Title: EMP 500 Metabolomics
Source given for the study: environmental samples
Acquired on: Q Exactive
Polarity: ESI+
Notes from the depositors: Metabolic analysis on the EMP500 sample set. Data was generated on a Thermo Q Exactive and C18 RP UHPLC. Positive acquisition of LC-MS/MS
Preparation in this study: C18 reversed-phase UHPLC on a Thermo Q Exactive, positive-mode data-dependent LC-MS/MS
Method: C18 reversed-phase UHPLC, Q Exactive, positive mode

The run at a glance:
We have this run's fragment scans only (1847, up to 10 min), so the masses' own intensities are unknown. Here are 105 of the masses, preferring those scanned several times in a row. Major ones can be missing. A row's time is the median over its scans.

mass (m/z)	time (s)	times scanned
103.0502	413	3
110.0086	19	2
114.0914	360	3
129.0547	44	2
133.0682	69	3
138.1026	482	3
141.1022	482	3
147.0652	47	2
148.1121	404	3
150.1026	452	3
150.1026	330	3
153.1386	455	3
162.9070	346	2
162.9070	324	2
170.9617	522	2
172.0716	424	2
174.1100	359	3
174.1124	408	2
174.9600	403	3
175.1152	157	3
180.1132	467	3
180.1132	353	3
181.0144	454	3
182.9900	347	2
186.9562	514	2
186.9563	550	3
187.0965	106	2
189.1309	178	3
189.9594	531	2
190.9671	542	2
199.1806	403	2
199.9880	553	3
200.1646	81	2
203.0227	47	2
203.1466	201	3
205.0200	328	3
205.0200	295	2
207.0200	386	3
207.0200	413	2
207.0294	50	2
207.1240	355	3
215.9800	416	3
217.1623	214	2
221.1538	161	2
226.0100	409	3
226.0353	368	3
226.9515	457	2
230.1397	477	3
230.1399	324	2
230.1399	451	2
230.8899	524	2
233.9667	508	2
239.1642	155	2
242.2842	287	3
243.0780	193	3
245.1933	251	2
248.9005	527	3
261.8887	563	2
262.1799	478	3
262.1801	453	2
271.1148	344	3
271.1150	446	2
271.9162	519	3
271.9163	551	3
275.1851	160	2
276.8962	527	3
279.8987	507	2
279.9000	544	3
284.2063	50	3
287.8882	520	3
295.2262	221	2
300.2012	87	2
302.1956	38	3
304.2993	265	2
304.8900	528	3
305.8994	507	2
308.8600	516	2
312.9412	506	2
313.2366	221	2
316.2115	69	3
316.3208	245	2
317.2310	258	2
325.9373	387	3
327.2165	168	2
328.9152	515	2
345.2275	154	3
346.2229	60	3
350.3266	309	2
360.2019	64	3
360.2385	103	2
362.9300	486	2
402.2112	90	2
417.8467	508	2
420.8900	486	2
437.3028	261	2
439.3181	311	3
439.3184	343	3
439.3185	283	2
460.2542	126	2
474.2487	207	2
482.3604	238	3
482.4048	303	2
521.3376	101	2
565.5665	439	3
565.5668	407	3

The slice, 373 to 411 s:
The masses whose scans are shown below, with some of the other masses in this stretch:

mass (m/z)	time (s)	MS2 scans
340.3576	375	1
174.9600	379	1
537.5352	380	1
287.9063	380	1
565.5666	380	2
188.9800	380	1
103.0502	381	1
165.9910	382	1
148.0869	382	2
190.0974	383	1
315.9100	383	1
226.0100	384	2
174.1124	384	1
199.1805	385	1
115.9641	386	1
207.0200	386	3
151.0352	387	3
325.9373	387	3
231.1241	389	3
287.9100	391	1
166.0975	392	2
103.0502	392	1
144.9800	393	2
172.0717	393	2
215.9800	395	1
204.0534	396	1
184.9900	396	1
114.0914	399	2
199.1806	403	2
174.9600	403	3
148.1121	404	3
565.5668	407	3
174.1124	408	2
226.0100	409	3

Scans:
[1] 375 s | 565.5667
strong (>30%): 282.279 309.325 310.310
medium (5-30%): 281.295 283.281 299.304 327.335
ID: Likely N-[2-(hexadecanoylamino)ethyl]octadecanamide, CCCCCCCCCCCCCCCCCC(=O)NCCNC(=O)CCCCCCCCCCCCCCC or a close isomer (C36H72N2O2, [M+H]+). Confidence 0.73. Likely class: Fatty Acyls.
Peak formulas, by exact mass:
  m/z 281.295 C18H37N2+
  m/z 282.279 C18H36NO+
  m/z 299.304 C18H39N2O+
  m/z 309.325 C20H41N2+
  m/z 310.310 C20H40NO+

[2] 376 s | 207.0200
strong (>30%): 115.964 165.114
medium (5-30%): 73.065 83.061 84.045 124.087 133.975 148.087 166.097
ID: No confident formula. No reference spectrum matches.

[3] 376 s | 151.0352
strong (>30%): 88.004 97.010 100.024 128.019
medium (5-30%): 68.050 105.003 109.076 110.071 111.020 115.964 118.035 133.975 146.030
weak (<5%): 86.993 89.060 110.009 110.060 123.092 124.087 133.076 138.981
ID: Probably not a sample metabolite as such: magnesium adduct ion, MgC5H7N2O2+. A better scan would help confirm this. Confidence 0.80.

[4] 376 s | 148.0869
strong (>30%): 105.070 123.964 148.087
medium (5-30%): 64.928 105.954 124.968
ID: The ion is C8H10N3+. A better scan would help confirm this. Much of the strong signal is not assigned to this ion.

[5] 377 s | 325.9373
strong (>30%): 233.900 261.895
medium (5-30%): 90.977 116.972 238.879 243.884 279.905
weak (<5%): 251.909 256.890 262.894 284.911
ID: Reads as inorganic or metal-containing ion. Confidence 0.80.

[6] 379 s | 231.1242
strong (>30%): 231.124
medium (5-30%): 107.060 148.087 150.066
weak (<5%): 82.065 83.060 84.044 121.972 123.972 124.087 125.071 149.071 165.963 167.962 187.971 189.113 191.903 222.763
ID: Likely formula C12H14N4O ([M+H]+, ion C12H15N4O+). Confidence 0.94.
Ranked candidates for C12H14N4O [M+H]+:
  Cc1cc(-n2c(C)nc(C)cc2=O)nc(C)n1 (in silico) (6%)
  Cc1cc(N2N=C(C3CC3)CC2=O)nc(C)n1 (4%)
  none of these (90%)
Peak formulas, by exact mass:
  m/z 82.065 C5H8N+
  m/z 83.060 C4H7N2+
  m/z 84.044 C4H6NO+
  m/z 107.060 C6H7N2+
  m/z 124.087 C6H10N3+
  m/z 125.071 C6H9N2O+
  m/z 148.087 C8H10N3+ loss of C4H5NO
  m/z 149.071 C8H9N2O+ loss of C4H6N2
  m/z 150.066 C7H8N3O+ loss of C5H7N
  m/z 189.113 C10H13N4+ loss of C2H2O
  m/z 231.124 C12H15N4O+ (precursor)

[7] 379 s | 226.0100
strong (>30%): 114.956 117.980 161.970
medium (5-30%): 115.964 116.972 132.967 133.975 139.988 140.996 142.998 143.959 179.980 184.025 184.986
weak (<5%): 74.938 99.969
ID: Reads as inorganic or metal-containing ion. Confidence 0.80.

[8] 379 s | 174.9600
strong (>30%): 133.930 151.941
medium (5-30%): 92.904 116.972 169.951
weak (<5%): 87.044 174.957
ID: Reads as inorganic or metal-containing ion. Confidence 0.80.

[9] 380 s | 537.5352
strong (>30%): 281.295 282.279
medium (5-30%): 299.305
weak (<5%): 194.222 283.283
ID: [M+H]+ of C34H68N2O2; a weak lead is N-[2-(hexadecanoylamino)ethyl]hexadecanamide, CCCCCCCCCCCCCCCC(=O)NCCNC(=O)CCCCCCCCCCCCCCC or something close to it. Confidence 0.68. Likely class: Fatty Acyls.
Peak formulas, by exact mass:
  m/z 281.295 C18H37N2+
  m/z 282.279 C18H36NO+
  m/z 299.305 C18H39N2O+

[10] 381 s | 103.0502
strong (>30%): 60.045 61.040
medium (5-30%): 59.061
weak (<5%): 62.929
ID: [M+H]+ of C3H6N2O2, probably Acetylurea, CC(=O)NC(N)=O. Confidence 0.80.
Ranked candidates for C3H6N2O2 [M+H]+:
  Acetylurea, CC(=O)NC(N)=O (80%)
  none of these (20%)
Peak formulas, by exact mass:
  m/z 59.061 C2H7N2+ loss of CO2
  m/z 60.045 C2H6NO+ loss of HNCO

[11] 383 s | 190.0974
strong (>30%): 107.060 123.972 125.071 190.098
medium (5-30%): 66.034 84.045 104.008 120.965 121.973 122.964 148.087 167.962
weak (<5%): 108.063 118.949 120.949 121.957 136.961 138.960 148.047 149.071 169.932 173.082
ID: Likely formula C10H11N3O ([M+H]+, ion C10H12N3O+). Confidence 0.91.
Ranked candidates for C10H11N3O [M+H]+:
  Cc1cc(C)n2c(=O)cc(C)nc2n1 (in silico) (20%)
  none of these (80%)
Peak formulas, by exact mass:
  m/z 66.034 C4H4N+
  m/z 84.045 C4H6NO+
  m/z 107.060 C6H7N2+ loss of C4H5NO
  m/z 125.071 C6H9N2O+ loss of C4H3N
  m/z 148.087 C8H10N3+ loss of C2H2O
  m/z 149.071 C8H9N2O+ loss of C2H3N
  m/z 190.098 C10H12N3O+ (precursor)

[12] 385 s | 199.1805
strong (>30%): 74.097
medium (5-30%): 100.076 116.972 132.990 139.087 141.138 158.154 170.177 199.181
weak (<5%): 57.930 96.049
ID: Likely formula C11H22N2O ([M+H]+, ion C11H23N2O+). Confidence 0.85.
Ranked candidates for C11H22N2O [M+H]+:
  3-cyclohexyl-1,1-diethylurea, CCN(CC)C(=O)NC1CCCCC1 (36%)
  none of these (64%)
Peak formulas, by exact mass:
  m/z 74.097 C4H12N+
  m/z 100.076 C5H10NO+ loss of C6H13N
  m/z 141.138 C8H17N2+ loss of C3H6O
  m/z 158.154 C9H20NO+ loss of C2H3N
  m/z 199.181 C11H23N2O+ (precursor)

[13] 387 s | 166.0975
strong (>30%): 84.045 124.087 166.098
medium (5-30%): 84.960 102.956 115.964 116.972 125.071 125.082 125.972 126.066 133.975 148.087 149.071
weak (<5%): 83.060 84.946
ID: The ion is C8H12N3O+. Confidence 1.00.
Peak formulas, by exact mass:
  m/z 84.045 C4H6NO+ loss of C4H6N2
  m/z 124.087 C6H10N3+ loss of C2H2O
  m/z 125.071 C6H9N2O+ loss of C2H3N
  m/z 126.066 C5H8N3O+ loss of C3H4
  m/z 148.087 C8H10N3+ loss of H2O
  m/z 149.071 C8H9N2O+ loss of NH3
  m/z 166.098 C8H12N3O+ (precursor)

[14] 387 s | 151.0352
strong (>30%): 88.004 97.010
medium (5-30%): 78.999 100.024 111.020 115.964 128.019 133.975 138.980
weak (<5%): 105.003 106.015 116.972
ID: Probably not a sample metabolite as such: magnesium adduct ion, MgC5H7N2O2+. A better scan would help confirm this. Confidence 0.80.

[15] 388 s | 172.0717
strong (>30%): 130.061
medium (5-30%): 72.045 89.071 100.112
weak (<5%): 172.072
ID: Likely formula C6H9N3O3 ([M+H]+, ion C6H10N3O3+). Confidence 0.91.
Ranked candidates for C6H9N3O3 [M+H]+:
  1-[2-(nitromethylidene)imidazolidin-1-yl]ethanone, CC(=O)N1CCNC1=C[N+](=O)[O-] (11%)
  none of these (89%)
Peak formulas, by exact mass:
  m/z 72.045 C3H6NO+
  m/z 89.071 C3H9N2O+ loss of C3HNO2
  m/z 130.061 C4H8N3O2+ loss of C2H2O
  m/z 172.072 C6H10N3O3+ (precursor)

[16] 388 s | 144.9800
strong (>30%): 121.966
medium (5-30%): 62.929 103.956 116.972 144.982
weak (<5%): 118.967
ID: Reads as inorganic or metal-containing ion. A better scan would help confirm this. Confidence 0.73.

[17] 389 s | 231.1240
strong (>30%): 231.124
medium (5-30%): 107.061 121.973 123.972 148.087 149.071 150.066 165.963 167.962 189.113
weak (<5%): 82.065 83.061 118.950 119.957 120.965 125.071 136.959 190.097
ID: Likely formula C12H14N4O ([M+H]+, ion C12H15N4O+). Confidence 0.95.
Ranked candidates for C12H14N4O [M+H]+:
  Cc1cc(-n2c(C)nc(C)cc2=O)nc(C)n1 (in silico) (6%)
  Cc1cc(N2N=C(C3CC3)CC2=O)nc(C)n1 (4%)
  none of these (90%)
Peak formulas, by exact mass:
  m/z 82.065 C5H8N+
  m/z 83.061 C4H7N2+
  m/z 107.061 C6H7N2+
  m/z 125.071 C6H9N2O+
  m/z 148.087 C8H10N3+ loss of C4H5NO
  m/z 149.071 C8H9N2O+ loss of C4H6N2
  m/z 150.066 C7H8N3O+ loss of C5H7N
  m/z 189.113 C10H13N4+ loss of C2H2O
  m/z 190.097 C10H12N3O+ loss of C2H3N
  m/z 231.124 C12H15N4O+ (precursor)

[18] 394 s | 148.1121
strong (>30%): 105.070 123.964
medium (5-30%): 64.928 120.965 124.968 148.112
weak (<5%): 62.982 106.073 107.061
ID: The ion is C10H14N+. Confidence 0.99.
Peak formulas, by exact mass:
  m/z 105.070 C8H9+ loss of C2H5N
  m/z 148.112 C10H14N+ (precursor)

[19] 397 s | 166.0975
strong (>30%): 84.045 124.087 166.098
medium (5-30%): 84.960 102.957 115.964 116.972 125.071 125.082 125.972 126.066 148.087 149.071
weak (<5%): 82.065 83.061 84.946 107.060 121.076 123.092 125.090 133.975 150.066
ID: The ion is C8H12N3O+. Confidence 1.00.
Peak formulas, by exact mass:
  m/z 83.061 C4H7N2+ loss of C4H5NO
  m/z 84.045 C4H6NO+ loss of C4H6N2
  m/z 124.087 C6H10N3+ loss of C2H2O
  m/z 125.071 C6H9N2O+ loss of C2H3N
  m/z 126.066 C5H8N3O+ loss of C3H4
  m/z 148.087 C8H10N3+ loss of H2O
  m/z 149.071 C8H9N2O+ loss of NH3
  m/z 150.066 C7H8N3O+ loss of CH4
  m/z 166.098 C8H12N3O+ (precursor)

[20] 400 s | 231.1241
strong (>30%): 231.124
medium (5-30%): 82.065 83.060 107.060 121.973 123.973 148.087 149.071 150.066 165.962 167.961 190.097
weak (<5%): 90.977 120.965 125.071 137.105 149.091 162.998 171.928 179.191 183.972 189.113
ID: The ion is C12H15N4O+. Confidence 0.97.
Peak formulas, by exact mass:
  m/z 82.065 C5H8N+
  m/z 83.060 C4H7N2+
  m/z 107.060 C6H7N2+
  m/z 125.071 C6H9N2O+
  m/z 148.087 C8H10N3+ loss of C4H5NO
  m/z 149.071 C8H9N2O+ loss of C4H6N2
  m/z 150.066 C7H8N3O+ loss of C5H7N
  m/z 189.113 C10H13N4+ loss of C2H2O
  m/z 190.097 C10H12N3O+ loss of C2H3N
  m/z 231.124 C12H15N4O+ (precursor)

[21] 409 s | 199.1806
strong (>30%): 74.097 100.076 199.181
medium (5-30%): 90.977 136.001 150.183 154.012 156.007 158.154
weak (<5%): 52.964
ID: Likely formula C11H22N2O ([M+H]+, ion C11H23N2O+). Confidence 0.95. Likely class: Organic carbonic acids and derivatives.
Ranked candidates for C11H22N2O [M+H]+:
  3-cyclohexyl-1,1-diethylurea, CCN(CC)C(=O)NC1CCCCC1 (29%)
  none of these (71%)
Peak formulas, by exact mass:
  m/z 74.097 C4H12N+
  m/z 100.076 C5H10NO+ loss of C6H13N
  m/z 158.154 C9H20NO+ loss of C2H3N
  m/z 199.181 C11H23N2O+ (precursor)

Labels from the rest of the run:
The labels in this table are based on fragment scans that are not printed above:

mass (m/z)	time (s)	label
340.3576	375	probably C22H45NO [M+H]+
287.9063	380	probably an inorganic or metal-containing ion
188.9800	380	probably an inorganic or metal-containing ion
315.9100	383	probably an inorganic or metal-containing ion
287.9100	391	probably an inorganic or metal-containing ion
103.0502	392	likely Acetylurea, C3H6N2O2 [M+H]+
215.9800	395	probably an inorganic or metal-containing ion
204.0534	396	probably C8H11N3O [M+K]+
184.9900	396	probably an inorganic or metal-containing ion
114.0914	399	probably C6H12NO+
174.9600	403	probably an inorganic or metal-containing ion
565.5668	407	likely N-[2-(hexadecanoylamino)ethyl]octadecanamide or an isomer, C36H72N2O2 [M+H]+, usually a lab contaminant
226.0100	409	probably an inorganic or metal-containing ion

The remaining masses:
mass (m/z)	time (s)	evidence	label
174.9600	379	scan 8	probably an inorganic or metal-containing ion
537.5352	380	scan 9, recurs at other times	tentatively N-[2-(hexadecanoylamino)ethyl]hexadecanamide or an isomer, C34H68N2O2 [M+H]+, usually a lab contaminant (perhaps background, or a peak's tail)
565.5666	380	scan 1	likely N-[2-(hexadecanoylamino)ethyl]octadecanamide or an isomer, C36H72N2O2 [M+H]+, usually a lab contaminant
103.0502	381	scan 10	likely Acetylurea, C3H6N2O2 [M+H]+
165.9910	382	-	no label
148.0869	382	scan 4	probably C8H10N3+ (the spectrum may be mixed)
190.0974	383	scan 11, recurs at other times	probably C10H11N3O [M+H]+ (perhaps background, or a peak's tail)
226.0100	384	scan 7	probably an inorganic or metal-containing ion
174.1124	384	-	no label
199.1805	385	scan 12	probably C11H22N2O [M+H]+
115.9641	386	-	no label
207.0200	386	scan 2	no label
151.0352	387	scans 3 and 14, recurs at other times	probably a magnesium adduct ion (perhaps background, or a peak's tail)
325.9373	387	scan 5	probably an inorganic or metal-containing ion
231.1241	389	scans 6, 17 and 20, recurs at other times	probably C12H14N4O [M+H]+ (perhaps background, or a peak's tail)
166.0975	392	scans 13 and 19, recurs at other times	C8H12N3O+ (perhaps background, or a peak's tail)
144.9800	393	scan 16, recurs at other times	probably an inorganic or metal-containing ion (perhaps background, or a peak's tail)
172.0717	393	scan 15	probably C6H9N3O3 [M+H]+
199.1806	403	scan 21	probably C11H22N2O [M+H]+
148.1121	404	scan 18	C10H14N+
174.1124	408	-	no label